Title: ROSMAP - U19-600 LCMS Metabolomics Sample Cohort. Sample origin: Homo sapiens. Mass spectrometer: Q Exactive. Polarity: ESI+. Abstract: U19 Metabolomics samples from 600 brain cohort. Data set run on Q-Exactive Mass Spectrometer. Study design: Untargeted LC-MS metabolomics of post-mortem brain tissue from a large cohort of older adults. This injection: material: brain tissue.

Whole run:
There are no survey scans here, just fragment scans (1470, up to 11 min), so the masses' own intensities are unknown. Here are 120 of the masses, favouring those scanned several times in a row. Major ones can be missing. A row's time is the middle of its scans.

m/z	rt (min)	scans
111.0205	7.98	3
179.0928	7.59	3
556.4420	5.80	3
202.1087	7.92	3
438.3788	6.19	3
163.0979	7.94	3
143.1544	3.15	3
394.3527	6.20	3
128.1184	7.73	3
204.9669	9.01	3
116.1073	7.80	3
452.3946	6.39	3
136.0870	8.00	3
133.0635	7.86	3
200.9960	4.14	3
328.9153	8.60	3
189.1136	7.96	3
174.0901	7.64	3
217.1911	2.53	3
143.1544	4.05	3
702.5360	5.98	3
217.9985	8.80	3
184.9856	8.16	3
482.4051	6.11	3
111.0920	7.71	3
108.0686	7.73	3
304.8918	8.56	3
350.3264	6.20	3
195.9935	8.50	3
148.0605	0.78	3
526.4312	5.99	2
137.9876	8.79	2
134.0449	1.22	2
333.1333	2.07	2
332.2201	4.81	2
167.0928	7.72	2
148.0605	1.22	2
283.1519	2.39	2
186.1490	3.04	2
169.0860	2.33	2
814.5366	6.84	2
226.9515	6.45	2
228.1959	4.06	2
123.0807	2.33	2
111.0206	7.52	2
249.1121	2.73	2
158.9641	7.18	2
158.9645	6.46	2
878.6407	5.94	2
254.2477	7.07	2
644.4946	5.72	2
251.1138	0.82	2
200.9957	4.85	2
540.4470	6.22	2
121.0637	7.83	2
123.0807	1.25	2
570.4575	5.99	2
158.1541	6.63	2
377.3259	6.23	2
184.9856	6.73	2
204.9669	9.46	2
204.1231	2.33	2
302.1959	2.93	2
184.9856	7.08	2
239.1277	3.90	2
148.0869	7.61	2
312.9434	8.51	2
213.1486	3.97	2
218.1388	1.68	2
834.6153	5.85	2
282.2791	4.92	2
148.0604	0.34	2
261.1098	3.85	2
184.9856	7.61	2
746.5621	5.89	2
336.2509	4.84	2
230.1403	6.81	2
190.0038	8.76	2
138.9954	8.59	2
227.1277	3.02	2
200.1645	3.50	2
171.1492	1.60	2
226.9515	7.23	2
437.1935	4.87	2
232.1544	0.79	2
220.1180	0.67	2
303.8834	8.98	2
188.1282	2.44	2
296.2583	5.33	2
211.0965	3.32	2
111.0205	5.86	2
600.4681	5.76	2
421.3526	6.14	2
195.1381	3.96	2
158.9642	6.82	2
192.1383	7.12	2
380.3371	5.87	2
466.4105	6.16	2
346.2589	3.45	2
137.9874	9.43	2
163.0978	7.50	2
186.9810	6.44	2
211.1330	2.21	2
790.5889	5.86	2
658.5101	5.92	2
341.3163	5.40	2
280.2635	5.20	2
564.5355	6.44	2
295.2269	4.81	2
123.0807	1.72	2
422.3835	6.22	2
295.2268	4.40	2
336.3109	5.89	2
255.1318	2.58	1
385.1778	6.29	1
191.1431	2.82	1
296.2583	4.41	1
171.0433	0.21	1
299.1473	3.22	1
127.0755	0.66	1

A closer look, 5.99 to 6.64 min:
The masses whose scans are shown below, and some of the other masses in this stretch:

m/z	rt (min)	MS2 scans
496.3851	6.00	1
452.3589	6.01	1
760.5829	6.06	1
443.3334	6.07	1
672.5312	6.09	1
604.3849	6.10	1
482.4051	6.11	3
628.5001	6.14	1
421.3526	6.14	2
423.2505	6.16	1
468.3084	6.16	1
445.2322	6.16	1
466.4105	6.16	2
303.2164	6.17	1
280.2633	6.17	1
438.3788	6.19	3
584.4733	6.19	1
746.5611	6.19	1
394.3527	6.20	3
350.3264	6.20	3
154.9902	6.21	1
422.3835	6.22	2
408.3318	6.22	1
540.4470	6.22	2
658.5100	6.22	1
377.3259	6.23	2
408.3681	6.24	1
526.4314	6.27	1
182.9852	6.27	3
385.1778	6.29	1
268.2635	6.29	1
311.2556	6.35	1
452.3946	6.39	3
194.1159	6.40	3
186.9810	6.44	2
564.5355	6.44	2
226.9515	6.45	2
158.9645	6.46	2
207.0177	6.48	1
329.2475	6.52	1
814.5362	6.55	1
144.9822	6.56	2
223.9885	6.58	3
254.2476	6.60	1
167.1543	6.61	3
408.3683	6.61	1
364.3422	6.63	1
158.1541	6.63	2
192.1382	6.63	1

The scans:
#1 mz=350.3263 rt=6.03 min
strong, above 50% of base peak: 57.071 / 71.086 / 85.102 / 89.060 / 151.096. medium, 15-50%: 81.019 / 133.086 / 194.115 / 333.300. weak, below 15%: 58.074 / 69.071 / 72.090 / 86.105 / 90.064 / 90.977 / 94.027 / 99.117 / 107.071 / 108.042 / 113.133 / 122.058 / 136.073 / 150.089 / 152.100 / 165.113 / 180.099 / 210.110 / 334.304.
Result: [M+NH4]+ of C19H40O4; a weak lead is 2-[2-(2-tridecoxyethoxy)ethoxy]ethanol, CCCCCCCCCCCCCOCCOCCOCCO or something close to it. Class: Organooxygen compounds.
Annotated peaks: m/z 333.300 C19H41O4+ (NH3 lost); m/z 165.113 C7H17O4+ (C12H27N lost); m/z 151.096 C6H15O4+ (C13H29N lost); m/z 107.071 C4H11O3+; m/z 99.117 C7H15+; m/z 85.102 C6H13+; m/z 71.086 C5H11+; m/z 57.071 C4H9+

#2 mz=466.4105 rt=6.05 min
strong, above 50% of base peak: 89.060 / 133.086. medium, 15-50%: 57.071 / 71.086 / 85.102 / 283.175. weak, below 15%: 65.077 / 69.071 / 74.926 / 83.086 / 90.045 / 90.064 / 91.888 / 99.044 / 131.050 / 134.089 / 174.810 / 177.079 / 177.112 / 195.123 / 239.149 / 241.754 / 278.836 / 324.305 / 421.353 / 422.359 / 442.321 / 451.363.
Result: [M+NH4]+ of C25H52O6; a weak lead is CCCCCCCCCCCCCCCOCCOCCOCCOCCOCCO or something close to it. Class: Organooxygen compounds.
Annotated peaks: m/z 421.353 C23H49O6+ (C2H7N lost); m/z 239.149 C10H23O6+; m/z 195.123 C8H19O5+; m/z 99.044 C5H7O2+; m/z 85.102 C6H13+; m/z 83.086 C6H11+; m/z 71.086 C5H11+; m/z 69.071 C5H9+; m/z 57.071 C4H9+

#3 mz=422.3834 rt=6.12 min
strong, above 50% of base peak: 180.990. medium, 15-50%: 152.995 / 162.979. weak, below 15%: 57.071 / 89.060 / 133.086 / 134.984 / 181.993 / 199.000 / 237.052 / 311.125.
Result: Best ion formula, uncertain: C23H52NO5+. Much of the strong signal is not assigned to this ion.

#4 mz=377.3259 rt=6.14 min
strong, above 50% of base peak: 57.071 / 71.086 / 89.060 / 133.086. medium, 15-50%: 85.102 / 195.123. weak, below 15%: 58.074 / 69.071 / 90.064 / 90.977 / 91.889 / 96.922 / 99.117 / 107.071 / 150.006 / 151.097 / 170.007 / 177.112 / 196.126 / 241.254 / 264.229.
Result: [M+H]+ of C21H44O5; a weak lead is 2-[2-[2-(2-tridecoxyethoxy)ethoxy]ethoxy]ethanol, CCCCCCCCCCCCCOCCOCCOCCOCCO or something close to it. Class: Organooxygen compounds.
Annotated peaks: m/z 195.123 C8H19O5+ (C13H26 lost); m/z 151.097 C6H15O4+; m/z 107.071 C4H11O3+; m/z 99.117 C7H15+; m/z 85.102 C6H13+; m/z 71.086 C5H11+; m/z 69.071 C5H9+; m/z 57.071 C4H9+

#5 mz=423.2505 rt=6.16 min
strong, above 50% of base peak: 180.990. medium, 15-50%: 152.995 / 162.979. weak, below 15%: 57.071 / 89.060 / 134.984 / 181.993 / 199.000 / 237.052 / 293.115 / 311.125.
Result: [M+H]+ of C20H39O7P, probably dibutyl 2-dibutoxyphosphorylbutanedioate, CCCCOC(=O)CC(C(=O)OCCCC)P(=O)(OCCCC)OCCCC.
Annotated peaks: m/z 237.052 C8H14O6P+ (C12H26O lost); m/z 180.990 C4H6O6P+; m/z 162.979 C4H4O5P+; m/z 152.995 C3H6O5P+
Possible structures for C20H39O7P [M+H]+ (probability): dibutyl 2-dibutoxyphosphorylbutanedioate, CCCCOC(=O)CC(C(=O)OCCCC)P(=O)(OCCCC)OCCCC (0.75); not listed (0.25)

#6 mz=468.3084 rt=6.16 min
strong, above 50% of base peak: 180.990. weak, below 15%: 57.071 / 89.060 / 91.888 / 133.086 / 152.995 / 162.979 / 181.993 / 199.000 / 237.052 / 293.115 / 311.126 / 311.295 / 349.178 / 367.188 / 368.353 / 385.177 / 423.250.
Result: Likely formula C22H43O7P ([M+NH4]+, ion C22H47NO7P+).
Annotated peaks: m/z 311.126 C12H24O7P+ (C10H23N lost); m/z 237.052 C8H14O6P+; m/z 199.000 C4H8O7P+; m/z 180.990 C4H6O6P+; m/z 162.979 C4H4O5P+; m/z 152.995 C3H6O5P+

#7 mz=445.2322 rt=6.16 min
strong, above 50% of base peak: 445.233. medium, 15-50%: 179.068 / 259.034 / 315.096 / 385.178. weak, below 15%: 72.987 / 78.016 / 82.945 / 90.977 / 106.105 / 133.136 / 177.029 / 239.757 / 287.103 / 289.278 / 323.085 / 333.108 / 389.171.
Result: Elutes with scan 5, and together they fit one molecule, C20H39O7P, as [M+H]+ there and [M+Na]+ here. Tentatively dibutyl 2-dibutoxyphosphorylbutanedioate, CCCCOC(=O)CC(C(=O)OCCCC)P(=O)(OCCCC)OCCCC (C20H39O7P, [M+Na]+). This scan alone may not settle the call.
Annotated peaks: m/z 445.233 C20H39NaO7P+ (precursor); m/z 389.171 C16H31NaO7P+ (C4H8 lost); m/z 333.108 C12H23NaO7P+ (C8H16 lost); m/z 315.096 C12H21NaO6P+ (C8H18O lost); m/z 287.103 C11H21NaO5P+ (C9H18O2 lost); m/z 259.034 C8H13NaO6P+ (C12H26O lost); m/z 179.068 C8H12NaO3+; m/z 177.029 C4H11NaO4P+
Possible structures for C20H39O7P [M+Na]+ (probability): dibutyl 2-dibutoxyphosphorylbutanedioate, CCCCOC(=O)CC(C(=O)OCCCC)P(=O)(OCCCC)OCCCC (0.60); not listed (0.40)

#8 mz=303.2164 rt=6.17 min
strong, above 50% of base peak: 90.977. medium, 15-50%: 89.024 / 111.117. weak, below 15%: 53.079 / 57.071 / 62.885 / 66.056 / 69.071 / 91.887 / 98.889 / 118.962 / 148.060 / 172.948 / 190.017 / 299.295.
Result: Ion formula C16H31O5+; adduct and structure open. This scan alone may not settle the call. Much of the strong signal is not assigned to this ion.

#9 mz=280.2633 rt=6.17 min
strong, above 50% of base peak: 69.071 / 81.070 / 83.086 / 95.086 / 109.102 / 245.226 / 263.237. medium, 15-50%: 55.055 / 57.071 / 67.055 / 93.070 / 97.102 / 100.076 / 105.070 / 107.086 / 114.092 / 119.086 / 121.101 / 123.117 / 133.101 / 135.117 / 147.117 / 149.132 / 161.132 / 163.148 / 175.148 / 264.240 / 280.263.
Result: Tentatively the lipid FA 18:2 amide (C18H33NO, [M+H]+).
Annotated peaks: m/z 280.263 C18H34NO+ (precursor); m/z 263.237 C18H31O+ (NH3 lost); m/z 245.226 C18H29+ (H2O + NH3 lost); m/z 163.148 C12H19+ (C6H15NO lost); m/z 149.132 C11H17+ (C7H17NO lost); m/z 147.117 C11H15+; m/z 135.117 C10H15+ (C8H19NO lost); m/z 133.101 C10H13+; m/z 123.117 C9H15+ (C9H19NO lost); m/z 121.101 C9H13+ (C9H21NO lost); m/z 119.086 C9H11+; m/z 114.092 C6H12NO+ (C12H22 lost); m/z 109.102 C8H13+ (C10H21NO lost); m/z 107.086 C8H11+ (C10H23NO lost); m/z 105.070 C8H9+; m/z 100.076 C5H10NO+ (C13H24 lost); m/z 97.102 C7H13+ (C11H21NO lost); m/z 95.086 C7H11+ (C11H23NO lost); m/z 93.070 C7H9+ (C11H25NO lost); m/z 83.086 C6H11+ (C12H23NO lost); m/z 81.070 C6H9+ (C12H25NO lost); m/z 69.071 C5H9+; m/z 67.055 C5H7+; m/z 57.071 C4H9+; m/z 55.055 C4H7+

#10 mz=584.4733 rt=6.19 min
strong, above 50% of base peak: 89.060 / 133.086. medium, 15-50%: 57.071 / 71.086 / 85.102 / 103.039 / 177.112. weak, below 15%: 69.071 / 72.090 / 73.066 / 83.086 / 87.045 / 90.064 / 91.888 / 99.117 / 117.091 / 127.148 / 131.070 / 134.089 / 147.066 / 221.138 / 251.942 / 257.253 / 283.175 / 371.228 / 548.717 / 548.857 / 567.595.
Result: [M+NH4]+ of C30H62O9; a weak lead is CCCCCCCCCCCCCCOCCOCCOCCOCCOCCOCCOCCOCCO or something close to it. Class: Organooxygen compounds.
Annotated peaks: m/z 371.228 C16H35O9+; m/z 221.138 C10H21O5+; m/z 177.112 C8H17O4+; m/z 147.066 C6H11O4+; m/z 133.086 C6H13O3+; m/z 131.070 C6H11O3+; m/z 117.091 C6H13O2+; m/z 103.039 C4H7O3+; m/z 99.117 C7H15+; m/z 89.060 C4H9O2+; m/z 87.045 C4H7O2+; m/z 85.102 C6H13+; m/z 73.066 C4H9O+; m/z 71.086 C5H11+; m/z 69.071 C5H9+; m/z 57.071 C4H9+

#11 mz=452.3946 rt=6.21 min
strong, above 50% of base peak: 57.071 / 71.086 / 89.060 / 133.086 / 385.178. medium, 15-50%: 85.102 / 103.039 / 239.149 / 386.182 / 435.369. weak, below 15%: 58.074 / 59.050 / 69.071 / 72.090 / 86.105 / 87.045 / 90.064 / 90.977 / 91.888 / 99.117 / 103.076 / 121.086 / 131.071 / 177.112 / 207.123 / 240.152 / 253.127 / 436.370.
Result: [M+NH4]+ of C24H50O6; a weak lead is CCCCCCCCCCCCCCOCCOCCOCCOCCOCCO or something close to it. Class: Organooxygen compounds.
Annotated peaks: m/z 435.369 C24H51O6+ (NH3 lost); m/z 239.149 C10H23O6+; m/z 207.123 C9H19O5+; m/z 131.071 C6H11O3+; m/z 121.086 C5H13O3+; m/z 103.076 C5H11O2+; m/z 103.039 C4H7O3+; m/z 99.117 C7H15+; m/z 87.045 C4H7O2+; m/z 85.102 C6H13+; m/z 71.086 C5H11+; m/z 69.071 C5H9+; m/z 57.071 C4H9+

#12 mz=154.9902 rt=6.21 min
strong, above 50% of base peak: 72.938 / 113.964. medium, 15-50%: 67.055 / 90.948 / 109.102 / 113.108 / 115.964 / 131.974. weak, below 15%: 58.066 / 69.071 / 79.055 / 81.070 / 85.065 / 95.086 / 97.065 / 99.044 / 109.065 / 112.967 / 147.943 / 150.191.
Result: Probably not a sample metabolite as such: iron adduct ion, FeC4H7N2O+.

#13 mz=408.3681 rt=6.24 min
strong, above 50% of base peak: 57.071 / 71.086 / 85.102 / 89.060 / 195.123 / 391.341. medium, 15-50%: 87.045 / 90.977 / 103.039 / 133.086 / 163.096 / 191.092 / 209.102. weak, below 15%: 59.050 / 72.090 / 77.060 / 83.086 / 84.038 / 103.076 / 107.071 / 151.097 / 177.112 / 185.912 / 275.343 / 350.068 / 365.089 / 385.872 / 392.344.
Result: [M+NH4]+ of C22H46O5; a weak lead is 2-[2-[2-(2-tetradecoxyethoxy)ethoxy]ethoxy]ethanol, CCCCCCCCCCCCCCOCCOCCOCCOCCO or something close to it. Class: Organooxygen compounds.
Annotated peaks: m/z 195.123 C8H19O5+; m/z 163.096 C7H15O4+; m/z 151.097 C6H15O4+; m/z 107.071 C4H11O3+; m/z 103.076 C5H11O2+; m/z 103.039 C4H7O3+; m/z 87.045 C4H7O2+; m/z 85.102 C6H13+; m/z 83.086 C6H11+; m/z 77.060 C3H9O2+; m/z 71.086 C5H11+; m/z 59.050 C3H7O+; m/z 57.071 C4H9+
Possible structures for C22H46O5 [M+NH4]+ (probability): 2-[2-[2-(2-tetradecoxyethoxy)ethoxy]ethoxy]ethanol, CCCCCCCCCCCCCCOCCOCCOCCOCCO (0.20); not listed (0.80)

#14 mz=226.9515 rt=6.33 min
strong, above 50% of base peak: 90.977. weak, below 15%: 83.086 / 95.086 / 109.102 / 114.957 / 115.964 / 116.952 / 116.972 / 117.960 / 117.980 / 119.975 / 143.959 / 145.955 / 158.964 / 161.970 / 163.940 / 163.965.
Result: Reads as salt cluster ion.

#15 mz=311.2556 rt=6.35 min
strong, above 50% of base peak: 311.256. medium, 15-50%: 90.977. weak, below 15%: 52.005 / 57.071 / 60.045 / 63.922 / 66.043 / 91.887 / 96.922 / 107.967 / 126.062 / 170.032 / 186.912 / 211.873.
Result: Ion formula C17H36NaO3+; adduct and structure open. This ion alone may not settle the call.

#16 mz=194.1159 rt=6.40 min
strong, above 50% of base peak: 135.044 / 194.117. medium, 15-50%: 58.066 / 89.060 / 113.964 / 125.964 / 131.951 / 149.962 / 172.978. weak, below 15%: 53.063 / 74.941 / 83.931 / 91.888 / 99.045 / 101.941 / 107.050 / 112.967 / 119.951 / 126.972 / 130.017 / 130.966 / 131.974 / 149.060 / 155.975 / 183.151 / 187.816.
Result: Small ions: 89.060 C4H9O2+. Formula: undetermined. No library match.

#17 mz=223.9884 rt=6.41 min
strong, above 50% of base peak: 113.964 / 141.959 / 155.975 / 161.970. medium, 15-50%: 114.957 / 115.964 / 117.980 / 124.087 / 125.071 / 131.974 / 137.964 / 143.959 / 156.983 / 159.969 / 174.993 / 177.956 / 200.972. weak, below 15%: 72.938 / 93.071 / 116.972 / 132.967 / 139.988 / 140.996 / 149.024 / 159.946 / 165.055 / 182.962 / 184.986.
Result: Reads as inorganic or metal-containing ion.

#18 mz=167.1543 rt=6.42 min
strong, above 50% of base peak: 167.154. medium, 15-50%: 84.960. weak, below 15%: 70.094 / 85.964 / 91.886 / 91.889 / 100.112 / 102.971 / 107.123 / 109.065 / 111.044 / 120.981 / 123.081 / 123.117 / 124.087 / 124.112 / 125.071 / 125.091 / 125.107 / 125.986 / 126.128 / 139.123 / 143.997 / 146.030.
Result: Reads as inorganic or metal-containing ion. This scan alone may not settle the call.

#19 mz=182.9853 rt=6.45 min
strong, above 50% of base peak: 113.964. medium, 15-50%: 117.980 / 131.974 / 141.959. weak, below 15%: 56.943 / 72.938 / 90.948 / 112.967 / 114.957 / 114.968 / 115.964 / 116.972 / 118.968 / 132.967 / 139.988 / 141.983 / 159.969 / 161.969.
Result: Reads as inorganic or metal-containing ion.

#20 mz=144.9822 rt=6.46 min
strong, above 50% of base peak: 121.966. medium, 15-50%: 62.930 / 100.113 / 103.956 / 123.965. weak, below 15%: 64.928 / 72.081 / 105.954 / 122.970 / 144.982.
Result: Reads as inorganic or metal-containing ion.

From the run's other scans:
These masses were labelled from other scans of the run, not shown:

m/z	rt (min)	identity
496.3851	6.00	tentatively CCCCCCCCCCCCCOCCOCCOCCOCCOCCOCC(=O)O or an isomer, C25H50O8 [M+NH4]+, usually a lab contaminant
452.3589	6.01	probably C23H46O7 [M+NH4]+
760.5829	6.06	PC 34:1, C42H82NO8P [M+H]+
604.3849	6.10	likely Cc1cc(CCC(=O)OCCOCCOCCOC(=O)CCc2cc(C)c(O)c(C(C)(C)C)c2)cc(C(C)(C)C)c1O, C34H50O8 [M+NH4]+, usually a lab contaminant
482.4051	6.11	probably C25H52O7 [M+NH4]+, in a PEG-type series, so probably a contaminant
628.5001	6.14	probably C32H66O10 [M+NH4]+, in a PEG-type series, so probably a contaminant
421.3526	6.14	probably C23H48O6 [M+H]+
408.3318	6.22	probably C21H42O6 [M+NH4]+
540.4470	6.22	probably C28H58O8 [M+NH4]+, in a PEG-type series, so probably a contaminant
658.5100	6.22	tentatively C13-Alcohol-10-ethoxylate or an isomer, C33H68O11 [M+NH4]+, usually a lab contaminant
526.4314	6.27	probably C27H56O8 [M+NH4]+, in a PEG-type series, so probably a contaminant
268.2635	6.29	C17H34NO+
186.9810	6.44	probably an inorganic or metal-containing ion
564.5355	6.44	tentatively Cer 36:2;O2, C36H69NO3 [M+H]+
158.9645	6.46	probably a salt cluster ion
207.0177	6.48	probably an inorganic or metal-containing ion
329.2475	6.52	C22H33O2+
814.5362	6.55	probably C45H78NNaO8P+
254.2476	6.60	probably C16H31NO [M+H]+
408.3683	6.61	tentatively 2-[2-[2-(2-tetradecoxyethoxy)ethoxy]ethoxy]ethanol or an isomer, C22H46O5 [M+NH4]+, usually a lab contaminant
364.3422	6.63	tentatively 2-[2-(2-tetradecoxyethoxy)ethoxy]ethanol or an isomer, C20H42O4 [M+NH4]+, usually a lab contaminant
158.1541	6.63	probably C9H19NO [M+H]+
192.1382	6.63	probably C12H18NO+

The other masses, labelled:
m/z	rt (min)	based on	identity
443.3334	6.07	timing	probably [M+Na]+ of the molecule that gives 421.3526 (C23H48O6)
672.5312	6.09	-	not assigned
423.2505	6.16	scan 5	likely dibutyl 2-dibutoxyphosphorylbutanedioate, C20H39O7P [M+H]+, usually a lab contaminant
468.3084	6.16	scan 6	probably C22H43O7P [M+NH4]+
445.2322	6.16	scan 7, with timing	probably [M+Na]+ of the molecule that gives 423.2505 (likely dibutyl 2-dibutoxyphosphorylbutanedioate), usually a lab contaminant
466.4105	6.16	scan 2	tentatively CCCCCCCCCCCCCCCOCCOCCOCCOCCOCCO or an isomer, C25H52O6 [M+NH4]+, usually a lab contaminant
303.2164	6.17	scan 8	probably C16H31O5+ (the spectrum may be mixed)
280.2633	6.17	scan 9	tentatively FA 18:2 amide, C18H33NO [M+H]+
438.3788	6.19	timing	probably [M+NH4]+ of the molecule that gives 421.3526 (C23H48O6)
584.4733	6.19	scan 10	tentatively CCCCCCCCCCCCCCOCCOCCOCCOCCOCCOCCOCCOCCO or an isomer, C30H62O9 [M+NH4]+, usually a lab contaminant
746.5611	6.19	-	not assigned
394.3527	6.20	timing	probably [M+NH4]+ of the molecule that gives 377.3259 (C21H44O5), usually a lab contaminant
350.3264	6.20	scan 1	tentatively 2-[2-(2-tridecoxyethoxy)ethoxy]ethanol or an isomer, C19H40O4 [M+NH4]+, usually a lab contaminant
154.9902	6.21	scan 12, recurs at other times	probably an iron adduct ion (perhaps background, or a peak's tail)
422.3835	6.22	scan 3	tentatively C23H52NO5+ (the spectrum may be mixed)
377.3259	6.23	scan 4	tentatively 2-[2-[2-(2-tridecoxyethoxy)ethoxy]ethoxy]ethanol or an isomer, C21H44O5 [M+H]+, usually a lab contaminant
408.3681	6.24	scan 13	tentatively 2-[2-[2-(2-tetradecoxyethoxy)ethoxy]ethoxy]ethanol or an isomer, C22H46O5 [M+NH4]+, usually a lab contaminant
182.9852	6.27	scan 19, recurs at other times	probably an inorganic or metal-containing ion (perhaps background, or a peak's tail)
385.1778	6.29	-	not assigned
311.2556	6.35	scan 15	probably C17H36NaO3+
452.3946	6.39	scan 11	tentatively CCCCCCCCCCCCCCOCCOCCOCCOCCOCCO or an isomer, C24H50O6 [M+NH4]+, usually a lab contaminant
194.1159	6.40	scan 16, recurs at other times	not assigned (perhaps background, or a peak's tail)
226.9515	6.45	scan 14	probably a salt cluster ion
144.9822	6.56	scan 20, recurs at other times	probably an inorganic or metal-containing ion (perhaps background, or a peak's tail)
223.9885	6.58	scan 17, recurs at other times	probably an inorganic or metal-containing ion (perhaps background, or a peak's tail)
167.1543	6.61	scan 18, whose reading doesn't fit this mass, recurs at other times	not assigned (perhaps background, or a peak's tail)

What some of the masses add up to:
- At 6.14 min, 3 masses probably come from one molecule, C23H48O6: 421.3526 [M+H]+, 443.3334 [M+Na]+ and 438.3788 [M+NH4]+.
- At 6.16 min, 2 masses probably come from one molecule, likely dibutyl 2-dibutoxyphosphorylbutanedioate (C20H39O7P), usually a lab contaminant: 423.2505 [M+H]+ and 445.2322 [M+Na]+.
- At 6.23 min, 2 masses probably come from one molecule, tentatively 2-[2-[2-(2-tridecoxyethoxy)ethoxy]ethoxy]ethanol or an isomer (C21H44O5), usually a lab contaminant: 377.3259 [M+H]+ and 394.3527 [M+NH4]+.